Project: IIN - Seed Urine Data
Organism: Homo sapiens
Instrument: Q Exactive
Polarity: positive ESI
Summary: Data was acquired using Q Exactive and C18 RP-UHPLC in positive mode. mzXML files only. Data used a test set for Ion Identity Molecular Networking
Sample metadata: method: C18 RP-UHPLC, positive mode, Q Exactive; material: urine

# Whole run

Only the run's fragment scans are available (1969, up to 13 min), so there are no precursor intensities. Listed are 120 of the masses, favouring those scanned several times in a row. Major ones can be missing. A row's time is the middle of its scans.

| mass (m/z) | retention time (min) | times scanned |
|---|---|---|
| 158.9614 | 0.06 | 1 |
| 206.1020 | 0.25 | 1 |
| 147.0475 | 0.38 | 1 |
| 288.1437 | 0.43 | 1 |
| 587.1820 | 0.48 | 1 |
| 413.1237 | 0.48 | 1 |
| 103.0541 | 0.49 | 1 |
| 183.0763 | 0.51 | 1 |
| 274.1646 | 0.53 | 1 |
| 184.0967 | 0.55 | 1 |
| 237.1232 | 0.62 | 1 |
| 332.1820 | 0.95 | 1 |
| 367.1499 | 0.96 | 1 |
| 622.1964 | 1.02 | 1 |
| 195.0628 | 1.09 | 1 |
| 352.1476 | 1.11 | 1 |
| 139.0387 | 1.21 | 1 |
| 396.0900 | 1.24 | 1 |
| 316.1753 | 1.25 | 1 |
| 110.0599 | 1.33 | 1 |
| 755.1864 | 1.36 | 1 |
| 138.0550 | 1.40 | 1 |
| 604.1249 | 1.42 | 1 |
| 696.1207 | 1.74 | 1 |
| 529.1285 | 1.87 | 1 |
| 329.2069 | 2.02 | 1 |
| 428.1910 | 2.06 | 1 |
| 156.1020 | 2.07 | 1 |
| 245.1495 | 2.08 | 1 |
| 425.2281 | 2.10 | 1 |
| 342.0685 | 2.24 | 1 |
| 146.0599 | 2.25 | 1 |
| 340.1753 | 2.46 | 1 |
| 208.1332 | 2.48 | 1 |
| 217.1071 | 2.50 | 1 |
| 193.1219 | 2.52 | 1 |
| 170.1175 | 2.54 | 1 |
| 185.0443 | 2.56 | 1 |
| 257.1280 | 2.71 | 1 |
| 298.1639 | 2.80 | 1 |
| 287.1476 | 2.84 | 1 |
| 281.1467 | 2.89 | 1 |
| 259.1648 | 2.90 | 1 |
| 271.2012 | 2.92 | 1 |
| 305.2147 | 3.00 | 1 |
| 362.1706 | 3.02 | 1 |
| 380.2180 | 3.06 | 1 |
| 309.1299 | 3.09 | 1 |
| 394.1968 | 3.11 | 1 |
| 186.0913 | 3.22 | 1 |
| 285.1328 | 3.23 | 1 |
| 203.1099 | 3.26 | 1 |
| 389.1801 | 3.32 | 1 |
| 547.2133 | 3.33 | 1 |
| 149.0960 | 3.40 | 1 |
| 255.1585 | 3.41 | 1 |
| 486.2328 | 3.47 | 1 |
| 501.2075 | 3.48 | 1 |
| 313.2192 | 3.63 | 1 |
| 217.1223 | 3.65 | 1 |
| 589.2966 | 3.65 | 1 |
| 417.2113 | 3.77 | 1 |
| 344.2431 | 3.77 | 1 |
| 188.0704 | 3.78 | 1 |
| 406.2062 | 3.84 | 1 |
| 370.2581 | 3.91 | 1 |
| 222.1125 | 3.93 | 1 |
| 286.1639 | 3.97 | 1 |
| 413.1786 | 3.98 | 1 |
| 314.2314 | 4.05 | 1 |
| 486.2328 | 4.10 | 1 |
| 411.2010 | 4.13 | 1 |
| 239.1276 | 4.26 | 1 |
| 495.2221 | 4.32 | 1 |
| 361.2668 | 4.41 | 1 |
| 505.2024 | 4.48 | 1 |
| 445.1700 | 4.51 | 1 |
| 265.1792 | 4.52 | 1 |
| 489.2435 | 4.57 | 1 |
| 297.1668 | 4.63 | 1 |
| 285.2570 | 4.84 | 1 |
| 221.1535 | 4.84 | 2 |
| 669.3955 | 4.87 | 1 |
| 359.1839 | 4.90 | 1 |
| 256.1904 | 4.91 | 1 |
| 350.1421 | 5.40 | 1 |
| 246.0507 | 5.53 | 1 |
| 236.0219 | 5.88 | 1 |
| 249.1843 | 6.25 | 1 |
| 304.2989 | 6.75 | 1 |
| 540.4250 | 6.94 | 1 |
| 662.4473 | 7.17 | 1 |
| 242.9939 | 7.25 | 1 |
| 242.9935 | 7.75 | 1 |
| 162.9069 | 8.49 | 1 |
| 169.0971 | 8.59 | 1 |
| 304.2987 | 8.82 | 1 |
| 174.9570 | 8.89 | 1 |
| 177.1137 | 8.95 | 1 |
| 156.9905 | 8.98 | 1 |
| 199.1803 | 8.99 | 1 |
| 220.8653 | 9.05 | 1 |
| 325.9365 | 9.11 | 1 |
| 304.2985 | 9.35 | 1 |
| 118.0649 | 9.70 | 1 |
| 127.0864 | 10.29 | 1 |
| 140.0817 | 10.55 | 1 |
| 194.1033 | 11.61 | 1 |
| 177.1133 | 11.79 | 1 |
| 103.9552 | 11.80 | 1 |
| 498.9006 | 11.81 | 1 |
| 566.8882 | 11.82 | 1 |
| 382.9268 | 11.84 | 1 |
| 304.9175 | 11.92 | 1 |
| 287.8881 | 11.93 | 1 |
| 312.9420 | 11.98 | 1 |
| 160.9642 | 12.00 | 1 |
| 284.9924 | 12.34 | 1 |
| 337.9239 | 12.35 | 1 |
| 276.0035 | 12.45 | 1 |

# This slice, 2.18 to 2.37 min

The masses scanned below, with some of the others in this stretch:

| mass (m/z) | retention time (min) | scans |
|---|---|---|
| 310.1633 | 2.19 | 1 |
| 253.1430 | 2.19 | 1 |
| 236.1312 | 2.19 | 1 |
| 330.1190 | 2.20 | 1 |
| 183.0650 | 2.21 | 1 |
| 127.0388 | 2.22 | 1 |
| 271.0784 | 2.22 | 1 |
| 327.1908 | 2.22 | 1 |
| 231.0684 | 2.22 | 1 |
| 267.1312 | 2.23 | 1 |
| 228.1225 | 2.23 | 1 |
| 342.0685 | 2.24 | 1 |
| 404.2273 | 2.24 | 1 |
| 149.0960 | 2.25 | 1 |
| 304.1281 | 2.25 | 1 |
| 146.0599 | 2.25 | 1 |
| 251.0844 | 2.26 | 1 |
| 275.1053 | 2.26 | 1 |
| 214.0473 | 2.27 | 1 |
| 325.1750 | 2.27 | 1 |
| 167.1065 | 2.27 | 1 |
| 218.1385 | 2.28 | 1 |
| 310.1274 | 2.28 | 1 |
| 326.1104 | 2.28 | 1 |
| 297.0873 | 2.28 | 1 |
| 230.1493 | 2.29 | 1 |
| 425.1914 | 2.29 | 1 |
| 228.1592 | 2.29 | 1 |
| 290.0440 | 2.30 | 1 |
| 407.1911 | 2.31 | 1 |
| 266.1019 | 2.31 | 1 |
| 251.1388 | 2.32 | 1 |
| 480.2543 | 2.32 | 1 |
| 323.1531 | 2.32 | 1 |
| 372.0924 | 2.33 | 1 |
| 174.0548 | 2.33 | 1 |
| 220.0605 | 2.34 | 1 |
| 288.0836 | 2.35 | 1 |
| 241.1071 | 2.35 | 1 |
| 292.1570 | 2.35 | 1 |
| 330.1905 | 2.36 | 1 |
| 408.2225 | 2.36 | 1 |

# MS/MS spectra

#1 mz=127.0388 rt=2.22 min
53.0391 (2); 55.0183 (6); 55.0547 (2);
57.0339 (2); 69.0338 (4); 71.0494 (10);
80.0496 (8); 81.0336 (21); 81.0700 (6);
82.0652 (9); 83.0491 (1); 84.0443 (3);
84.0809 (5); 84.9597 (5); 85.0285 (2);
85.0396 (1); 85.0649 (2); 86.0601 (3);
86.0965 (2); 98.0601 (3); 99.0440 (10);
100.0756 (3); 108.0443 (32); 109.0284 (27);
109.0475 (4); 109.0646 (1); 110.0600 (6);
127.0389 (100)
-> Mass differences fit H2O to 109.0284, CO to 99.0440, CH2O2 to 81.0336. Small ions: 109.0284 C6H5O2+, 99.0440 C5H7O2+, 85.0285 C4H5O2+, 81.0336 C5H5O+, 71.0494 C4H7O+, 69.0338 C4H5O+, 57.0339 C3H5O+, 55.0547 C4H7+, 55.0183 C3H3O+, 53.0391 C4H5+.

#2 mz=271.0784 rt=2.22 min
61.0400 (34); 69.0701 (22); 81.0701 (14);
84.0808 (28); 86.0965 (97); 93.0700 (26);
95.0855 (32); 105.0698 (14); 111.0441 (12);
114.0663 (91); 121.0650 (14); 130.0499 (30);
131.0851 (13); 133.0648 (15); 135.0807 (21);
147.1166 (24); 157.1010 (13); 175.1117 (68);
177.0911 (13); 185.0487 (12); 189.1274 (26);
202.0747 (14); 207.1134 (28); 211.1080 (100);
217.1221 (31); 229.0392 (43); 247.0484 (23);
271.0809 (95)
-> Small ions: 157.1010 C12H13+, 131.0851 C10H11+, 130.0499 C5H8NO3+, 121.0650 C8H9O+, 114.0663 C4H8N3O+, 111.0441 C6H7O2+, 105.0698 C8H9+, 93.0700 C7H9+, 84.0808 C5H10N+, 81.0701 C6H9+, 69.0701 C5H9+.

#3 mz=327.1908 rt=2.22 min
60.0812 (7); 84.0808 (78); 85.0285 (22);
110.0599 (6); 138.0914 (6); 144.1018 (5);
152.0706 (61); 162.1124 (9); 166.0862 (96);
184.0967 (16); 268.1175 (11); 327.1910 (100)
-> Tentative composition C16H27N2O5+. Another ion of the same compound would help confirm this. Estimated probability 0.66.
Assigned peaks:
- 60.0812 C3H10N+
- 84.0808 C5H10N+
- 85.0285 C4H5O2+
- 110.0599 C6H8NO+
- 138.0914 C8H12NO+
- 144.1018 C7H14NO2+
- 152.0706 C8H10NO2+
- 162.1124 C7H16NO3+
- 166.0862 C9H12NO2+
- 184.0967 C9H14NO3+
- 268.1175 C13H18NO5+ (loss of C3H9N)
- 327.1910 C16H27N2O5+ (precursor)

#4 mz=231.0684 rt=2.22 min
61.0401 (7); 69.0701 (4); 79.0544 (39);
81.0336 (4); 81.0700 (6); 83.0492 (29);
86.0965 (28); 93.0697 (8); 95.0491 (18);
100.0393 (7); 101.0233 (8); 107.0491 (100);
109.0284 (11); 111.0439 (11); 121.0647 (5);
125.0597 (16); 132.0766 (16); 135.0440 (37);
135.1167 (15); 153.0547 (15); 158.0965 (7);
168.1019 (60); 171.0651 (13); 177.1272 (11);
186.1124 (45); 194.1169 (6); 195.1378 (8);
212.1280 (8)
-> Small ions: 153.0547 C8H9O3+, 135.1167 C10H15+, 125.0597 C7H9O2+, 111.0439 C6H7O2+, 109.0284 C6H5O2+, 107.0491 C7H7O+, 101.0233 C4H5O3+, 95.0491 C6H7O+, 93.0697 C7H9+, 83.0492 C5H7O+, 81.0700 C6H9+, 79.0544 C6H7+.

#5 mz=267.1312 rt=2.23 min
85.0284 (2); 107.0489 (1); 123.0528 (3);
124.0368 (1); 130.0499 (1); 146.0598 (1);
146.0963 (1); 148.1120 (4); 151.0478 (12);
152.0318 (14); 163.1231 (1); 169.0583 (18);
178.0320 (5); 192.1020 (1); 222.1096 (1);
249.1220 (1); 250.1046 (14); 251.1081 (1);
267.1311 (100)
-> Likely hexanoylglutamine, CCCCCC(=O)NC(CCC(N)=O)C(=O)O or a close isomer (C11H20N2O4, [M+Na]+). Estimated probability 0.88. Class: Carboxylic acids and derivatives.
Assigned peaks:
- 85.0284 C4H5O2+
- 107.0489 C7H7O+
- 123.0528 C4H8N2NaO+
- 124.0368 C4H7NNaO2+
- 130.0499 C5H8NO3+
- 146.0598 C9H8NO+
- 146.0963 C10H12N+
- 148.1120 C10H14N+
- 151.0478 C5H8N2NaO2+
- 152.0318 C5H7NNaO3+
- 163.1231 C10H15N2+
- 169.0583 C5H10N2NaO3+ (loss of C6H10O)
- 192.1020 C11H14NO2+
- 222.1096 C10H17NNaO3+ (loss of CH3NO)
- 249.1220 C11H18N2NaO3+ (loss of H2O)
- 250.1046 C11H17NNaO4+ (loss of NH3)
- 267.1311 C11H20N2NaO4+ (precursor)
Candidates for C11H20N2O4 [M+Na]+, with the chance of each:
- hexanoylglutamine, CCCCCC(=O)NC(CCC(N)=O)C(=O)O 0.35
- isocaproylglutamine, CC(C)CCC(=O)NC(CCC(N)=O)C(=O)O 0.07
- none of these 0.58

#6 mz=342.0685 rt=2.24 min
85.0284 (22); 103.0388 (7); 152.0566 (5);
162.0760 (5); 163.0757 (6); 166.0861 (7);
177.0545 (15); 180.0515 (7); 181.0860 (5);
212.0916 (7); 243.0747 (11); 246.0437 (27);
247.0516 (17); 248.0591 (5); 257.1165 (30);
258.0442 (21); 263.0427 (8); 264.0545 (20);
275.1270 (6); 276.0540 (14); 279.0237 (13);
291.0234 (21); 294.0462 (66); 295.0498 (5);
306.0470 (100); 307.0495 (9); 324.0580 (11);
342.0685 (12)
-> Reads as calcium adduct ion (CaC13H20NO5S+). Estimated probability 0.55.

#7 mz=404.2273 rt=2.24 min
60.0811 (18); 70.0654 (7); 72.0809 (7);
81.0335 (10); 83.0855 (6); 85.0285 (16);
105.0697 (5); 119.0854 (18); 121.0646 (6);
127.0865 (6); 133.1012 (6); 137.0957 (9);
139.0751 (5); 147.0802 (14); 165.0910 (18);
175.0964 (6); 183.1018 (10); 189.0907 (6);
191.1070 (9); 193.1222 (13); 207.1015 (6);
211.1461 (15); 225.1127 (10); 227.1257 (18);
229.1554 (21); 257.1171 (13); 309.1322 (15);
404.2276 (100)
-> Tentative composition C19H34NO8+. A better scan would help confirm this. Estimated probability 0.87.
Assigned peaks:
- 81.0335 C5H5O+
- 83.0855 C6H11+
- 85.0285 C4H5O2+
- 105.0697 C8H9+
- 119.0854 C9H11+
- 121.0646 C8H9O+
- 133.1012 C10H13+
- 137.0957 C9H13O+
- 139.0751 C8H11O2+
- 147.0802 C10H11O+
- 165.0910 C10H13O2+
- 175.0964 C8H15O4+
- 183.1018 C10H15O3+
- 189.0907 C12H13O2+
- 191.1070 C12H15O2+
- 193.1222 C12H17O2+
- 207.1015 C12H15O3+
- 225.1127 C12H17O4+
- 257.1171 C16H17O3+
- 309.1322 C16H21O6+
- 404.2276 C19H34NO8+ (precursor)

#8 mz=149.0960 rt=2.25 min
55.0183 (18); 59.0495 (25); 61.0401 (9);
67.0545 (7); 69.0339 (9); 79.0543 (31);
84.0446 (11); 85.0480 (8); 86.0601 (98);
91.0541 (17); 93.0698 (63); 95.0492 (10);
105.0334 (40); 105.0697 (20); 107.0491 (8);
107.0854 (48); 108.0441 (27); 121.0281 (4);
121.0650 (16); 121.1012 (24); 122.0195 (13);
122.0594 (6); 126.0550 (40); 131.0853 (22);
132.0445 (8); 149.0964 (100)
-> The ion is C10H13O+. Estimated probability 1.00.
Assigned peaks:
- 55.0183 C3H3O+ (loss of C7H10)
- 59.0495 C3H7O+ (loss of C7H6)
- 67.0545 C5H7+ (loss of C5H6O)
- 69.0339 C4H5O+ (loss of C6H8)
- 79.0543 C6H7+ (loss of C4H6O)
- 91.0541 C7H7+ (loss of C3H6O)
- 93.0698 C7H9+ (loss of C3H4O)
- 95.0492 C6H7O+ (loss of C4H6)
- 105.0334 C7H5O+ (loss of C3H8)
- 105.0697 C8H9+ (loss of C2H4O)
- 107.0491 C7H7O+ (loss of C3H6)
- 107.0854 C8H11+ (loss of C2H2O)
- 121.0650 C8H9O+ (loss of C2H4)
- 121.1012 C9H13+ (loss of CO)
- 131.0853 C10H11+ (loss of H2O)
- 149.0964 C10H13O+ (precursor)

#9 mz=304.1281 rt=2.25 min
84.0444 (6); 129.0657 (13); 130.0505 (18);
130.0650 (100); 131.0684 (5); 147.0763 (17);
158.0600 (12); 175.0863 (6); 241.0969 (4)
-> Likely indol-3-ylacetylglutamine, NC(=O)CCC(NC(=O)Cc1c[nH]c2ccccc12)C(=O)O (C15H17N3O4, [M+H]+). Estimated probability 0.72.
Assigned peaks:
- 84.0444 C4H6NO+
- 129.0657 C5H9N2O2+
- 130.0505 C5H8NO3+ from *C(CCC(N)=O)C(=O)O
- 130.0650 C9H8N+ indolylmethyl (quinolinium)
- 147.0763 C5H11N2O3+ from *NC(CCC(N)=O)C(=O)O
- 158.0600 C10H8NO+ from *C(=O)Cc1c[nH]c2ccccc12
- 175.0863 C10H11N2O+ from *NC(=O)Cc1c[nH]c2ccccc12
- 241.0969 C14H13N2O2+ (loss of CH5NO2)
Candidates for C15H17N3O4 [M+H]+, with the chance of each:
- indol-3-ylacetylglutamine, NC(=O)CCC(NC(=O)Cc1c[nH]c2ccccc12)C(=O)O 0.72
- none of these 0.28

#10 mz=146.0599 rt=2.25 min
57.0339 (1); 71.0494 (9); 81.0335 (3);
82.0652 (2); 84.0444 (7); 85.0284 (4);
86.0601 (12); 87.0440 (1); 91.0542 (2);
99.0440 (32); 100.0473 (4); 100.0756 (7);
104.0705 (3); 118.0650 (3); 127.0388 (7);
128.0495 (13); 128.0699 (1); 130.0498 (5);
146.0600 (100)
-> The ion is C9H8NO+.

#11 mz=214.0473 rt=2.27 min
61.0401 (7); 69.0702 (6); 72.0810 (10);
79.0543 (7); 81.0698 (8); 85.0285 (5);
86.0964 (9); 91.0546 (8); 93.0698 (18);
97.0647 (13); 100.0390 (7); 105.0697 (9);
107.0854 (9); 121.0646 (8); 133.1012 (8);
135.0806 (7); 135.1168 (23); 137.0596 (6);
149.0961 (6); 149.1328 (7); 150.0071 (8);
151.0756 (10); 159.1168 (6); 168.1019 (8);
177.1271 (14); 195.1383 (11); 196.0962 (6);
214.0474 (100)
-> The ion is C10H9NNaO3+. Another ion of the same compound would help confirm this.

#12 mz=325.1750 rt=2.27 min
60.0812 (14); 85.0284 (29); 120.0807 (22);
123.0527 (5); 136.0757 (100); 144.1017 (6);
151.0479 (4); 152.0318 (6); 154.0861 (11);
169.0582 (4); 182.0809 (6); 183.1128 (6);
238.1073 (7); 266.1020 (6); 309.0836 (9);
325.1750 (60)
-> Tentative composition C16H25N2O5+. A better scan would help confirm this. Estimated probability 0.72.
Assigned peaks:
- 60.0812 C3H10N+
- 85.0284 C4H5O2+
- 120.0807 C8H10N+
- 136.0757 C8H10NO+
- 144.1017 C7H14NO2+
- 154.0861 C8H12NO2+
- 182.0809 C9H12NO3+
- 183.1128 C9H15N2O2+
- 238.1073 C12H16NO4+ (loss of C4H9NO)
- 266.1020 C13H16NO5+ (loss of C3H9N)
- 325.1750 C16H25N2O5+ (precursor)

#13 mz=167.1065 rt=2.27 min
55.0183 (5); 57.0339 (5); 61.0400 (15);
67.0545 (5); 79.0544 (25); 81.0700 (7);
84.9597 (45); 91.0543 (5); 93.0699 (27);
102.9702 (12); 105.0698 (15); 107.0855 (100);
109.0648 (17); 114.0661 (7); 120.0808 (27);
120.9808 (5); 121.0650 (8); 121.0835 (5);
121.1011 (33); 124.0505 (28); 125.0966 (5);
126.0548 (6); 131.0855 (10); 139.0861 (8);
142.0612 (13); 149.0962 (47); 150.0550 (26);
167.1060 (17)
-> Mass differences fit H2O to 149.0962, CH2O2 to 121.1011, C2H4O2 to 107.0855. Small ions: 149.0962 C10H13O+, 125.0966 C8H13O+, 124.0505 C5H6N3O+, 121.1011 C9H13+, 121.0650 C8H9O+, 120.0808 C8H10N+, 114.0661 C4H8N3O+, 109.0648 C7H9O+, 107.0855 C8H11+, 105.0698 C8H9+, 93.0699 C7H9+, 91.0543 C7H7+, 81.0700 C6H9+, 79.0544 C6H7+, 67.0545 C5H7+, 57.0339 C3H5O+.

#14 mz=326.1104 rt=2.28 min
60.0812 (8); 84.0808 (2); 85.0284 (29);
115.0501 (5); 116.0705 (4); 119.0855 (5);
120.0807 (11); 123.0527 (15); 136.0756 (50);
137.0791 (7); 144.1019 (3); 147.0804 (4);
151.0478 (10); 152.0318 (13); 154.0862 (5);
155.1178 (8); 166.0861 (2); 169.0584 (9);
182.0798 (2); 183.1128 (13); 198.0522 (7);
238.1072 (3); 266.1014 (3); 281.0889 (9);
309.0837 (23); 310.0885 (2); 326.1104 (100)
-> Elutes with scan 9, and together they fit one molecule, C15H17N3O4, as [M+H]+ there and [M+Na]+ here. So this ion is probably C15H17N3NaO4+.
Assigned peaks:
- 60.0812 C3H10N+
- 84.0808 C5H10N+
- 85.0284 C4H5O2+
- 115.0501 C4H7N2O2+
- 116.0705 C5H10NO2+
- 119.0855 C9H11+
- 120.0807 C8H10N+
- 123.0527 C4H8N2NaO+
- 136.0756 C8H10NO+
- 144.1019 C7H14NO2+
- 147.0804 C10H11O+
- 151.0478 C5H8N2NaO2+
- 152.0318 C5H7NNaO3+
- 154.0862 C8H12NO2+
- 166.0861 C9H12NO2+
- 169.0584 C5H10N2NaO3+
- 183.1128 C9H15N2O2+
- 198.0522 C10H9NNaO2+
- 238.1072 C12H16NO4+ (loss of C3HN2Na)
- 281.0889 C14H14N2NaO3+ (loss of CH3NO)
- 309.0837 C15H14N2NaO4+ (loss of NH3)
- 326.1104 C15H17N3NaO4+ (precursor)
Candidates for C15H17N3O4 [M+Na]+, with the chance of each:
- indol-3-ylacetylglutamine, NC(=O)CCC(NC(=O)Cc1c[nH]c2ccccc12)C(=O)O 0.35
- none of these 0.65

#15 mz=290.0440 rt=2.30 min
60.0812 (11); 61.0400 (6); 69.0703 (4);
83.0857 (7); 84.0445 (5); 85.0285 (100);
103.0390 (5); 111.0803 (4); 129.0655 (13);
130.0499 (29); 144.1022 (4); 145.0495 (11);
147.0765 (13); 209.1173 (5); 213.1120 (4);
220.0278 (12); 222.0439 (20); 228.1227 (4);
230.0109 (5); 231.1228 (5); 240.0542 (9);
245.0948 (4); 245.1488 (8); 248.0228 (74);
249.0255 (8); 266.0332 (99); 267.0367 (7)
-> Small ions: 147.0765 C5H11N2O3+, 130.0499 C5H8NO3+, 129.0655 C5H9N2O2+, 103.0390 C4H7O3+, 85.0285 C4H5O2+, 84.0445 C4H6NO+, 83.0857 C6H11+, 60.0812 C3H10N+.

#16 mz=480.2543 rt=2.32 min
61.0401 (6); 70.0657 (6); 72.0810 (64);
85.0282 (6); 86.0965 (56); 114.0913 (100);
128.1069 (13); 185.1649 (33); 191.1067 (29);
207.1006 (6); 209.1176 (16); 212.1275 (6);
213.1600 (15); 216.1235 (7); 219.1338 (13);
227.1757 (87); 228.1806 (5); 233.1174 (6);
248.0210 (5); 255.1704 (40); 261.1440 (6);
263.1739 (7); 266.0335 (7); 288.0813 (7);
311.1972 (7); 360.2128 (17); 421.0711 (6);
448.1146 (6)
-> Likely formula C20H37N3O10 ([M+H]+, ion C20H38N3O10+). Estimated probability 0.90.
Assigned peaks:
- 70.0657 C4H8N+
- 72.0810 C4H10N+
- 85.0282 C4H5O2+
- 86.0965 C5H12N+
- 114.0913 C6H12NO+
- 128.1069 C7H14NO+
- 185.1649 C10H21N2O+
- 191.1067 C12H15O2+
- 207.1006 C12H15O3+
- 209.1176 C12H17O3+
- 212.1275 C11H18NO3+
- 213.1600 C11H21N2O2+
- 216.1235 C10H18NO4+
- 219.1338 C9H19N2O4+
- 227.1757 C12H23N2O2+
- 233.1174 C14H17O3+
- 255.1704 C13H23N2O3+
- 261.1440 C11H21N2O5+
- 311.1972 C16H27N2O4+
- 360.2128 C16H30N3O6+

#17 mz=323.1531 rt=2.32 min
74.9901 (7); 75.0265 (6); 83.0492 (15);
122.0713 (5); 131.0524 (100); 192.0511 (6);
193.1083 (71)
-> Ranked ion formulas (unconfirmed): C15H23N4O2S+, score 0.26. Small ions: 83.0492 C5H7O+.

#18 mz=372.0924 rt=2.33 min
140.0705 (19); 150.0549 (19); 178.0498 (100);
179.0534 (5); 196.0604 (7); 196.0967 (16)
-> Tentatively COc1ccc2c(c1)OC(OC1OC(C(=O)O)C(O)C(O)C1O)C(=O)N2 or a related isomer (C15H17NO10, [M+H]+). Estimated probability 0.53.
Assigned peaks:
- 140.0705 C7H10NO2+
- 150.0549 C8H8NO2+
- 178.0498 C9H8NO3+
- 196.0604 C9H10NO4+
- 196.0967 C10H14NO3+

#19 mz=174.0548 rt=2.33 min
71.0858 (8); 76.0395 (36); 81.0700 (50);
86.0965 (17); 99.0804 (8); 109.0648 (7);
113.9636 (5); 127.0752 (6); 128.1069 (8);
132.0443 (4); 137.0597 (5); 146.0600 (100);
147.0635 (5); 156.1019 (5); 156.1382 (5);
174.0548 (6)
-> The ion is C10H8NO2+. Possibly formed in the source.

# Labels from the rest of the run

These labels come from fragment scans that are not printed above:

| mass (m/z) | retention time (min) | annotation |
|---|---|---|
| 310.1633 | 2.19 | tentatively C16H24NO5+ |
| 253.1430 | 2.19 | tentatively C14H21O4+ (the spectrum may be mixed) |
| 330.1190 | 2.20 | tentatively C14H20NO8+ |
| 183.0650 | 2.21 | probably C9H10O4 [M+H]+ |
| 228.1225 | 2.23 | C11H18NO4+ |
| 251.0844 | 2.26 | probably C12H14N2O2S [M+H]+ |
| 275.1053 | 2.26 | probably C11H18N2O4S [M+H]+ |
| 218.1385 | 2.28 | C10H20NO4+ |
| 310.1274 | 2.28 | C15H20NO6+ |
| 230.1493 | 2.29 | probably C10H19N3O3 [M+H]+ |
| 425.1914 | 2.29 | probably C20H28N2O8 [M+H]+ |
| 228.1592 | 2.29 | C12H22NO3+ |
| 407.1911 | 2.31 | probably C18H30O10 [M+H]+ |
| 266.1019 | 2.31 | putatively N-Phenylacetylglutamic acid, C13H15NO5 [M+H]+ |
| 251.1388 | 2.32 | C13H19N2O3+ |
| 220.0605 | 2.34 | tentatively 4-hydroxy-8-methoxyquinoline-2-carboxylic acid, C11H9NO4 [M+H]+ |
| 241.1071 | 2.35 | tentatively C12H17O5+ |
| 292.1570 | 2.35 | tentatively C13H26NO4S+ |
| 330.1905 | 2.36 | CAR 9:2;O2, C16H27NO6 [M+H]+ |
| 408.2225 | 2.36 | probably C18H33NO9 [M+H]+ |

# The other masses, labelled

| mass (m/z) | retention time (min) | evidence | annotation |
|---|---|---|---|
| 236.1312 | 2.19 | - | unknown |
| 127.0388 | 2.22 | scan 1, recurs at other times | unknown (perhaps background, or a peak's tail) |
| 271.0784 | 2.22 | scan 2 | unknown |
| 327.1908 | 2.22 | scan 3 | tentatively C16H27N2O5+ |
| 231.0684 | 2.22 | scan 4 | unknown |
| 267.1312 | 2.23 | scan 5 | likely hexanoylglutamine or an isomer, C11H20N2O4 [M+Na]+ |
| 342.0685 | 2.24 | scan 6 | probably a calcium adduct ion |
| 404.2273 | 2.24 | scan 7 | tentatively C19H34NO8+ |
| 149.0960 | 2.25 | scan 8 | C10H13O+ |
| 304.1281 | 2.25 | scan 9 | likely indol-3-ylacetylglutamine, C15H17N3O4 [M+H]+ |
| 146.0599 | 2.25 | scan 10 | probably C9H8NO+ |
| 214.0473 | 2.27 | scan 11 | probably C10H9NNaO3+ |
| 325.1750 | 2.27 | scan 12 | tentatively C16H25N2O5+ |
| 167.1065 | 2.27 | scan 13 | unknown |
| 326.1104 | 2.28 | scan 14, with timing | probably [M+Na]+ of the molecule that gives 304.1281 (likely indol-3-ylacetylglutamine) |
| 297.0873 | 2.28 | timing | probably [M+Na]+ of the molecule that gives 275.1053 (C11H18N2O4S) |
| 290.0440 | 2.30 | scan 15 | unknown |
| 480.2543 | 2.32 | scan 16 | probably C20H37N3O10 [M+H]+ |
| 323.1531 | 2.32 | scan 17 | unknown |
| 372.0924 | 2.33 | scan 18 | tentatively COc1ccc2c(c1)OC(OC1OC(C(=O)O)C(O)C(O)C1O)C(=O)N2 or an isomer, C15H17NO10 [M+H]+ |
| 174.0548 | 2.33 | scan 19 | probably C10H8NO2+ |
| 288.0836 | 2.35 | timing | probably [M+Na]+ of the molecule that gives 266.1019 (putatively N-Phenylacetylglutamic acid) |

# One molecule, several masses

- At 2.25 min, 2 masses probably come from one molecule, likely indol-3-ylacetylglutamine (C15H17N3O4): 304.1281 [M+H]+ and 326.1104 [M+Na]+.
- At 2.26 min, 2 masses probably come from one molecule, C11H18N2O4S: 275.1053 [M+H]+ and 297.0873 [M+Na]+.
- At 2.31 min, 2 masses probably come from one molecule, putatively N-Phenylacetylglutamic acid (C13H15NO5): 266.1019 [M+H]+ and 288.0836 [M+Na]+.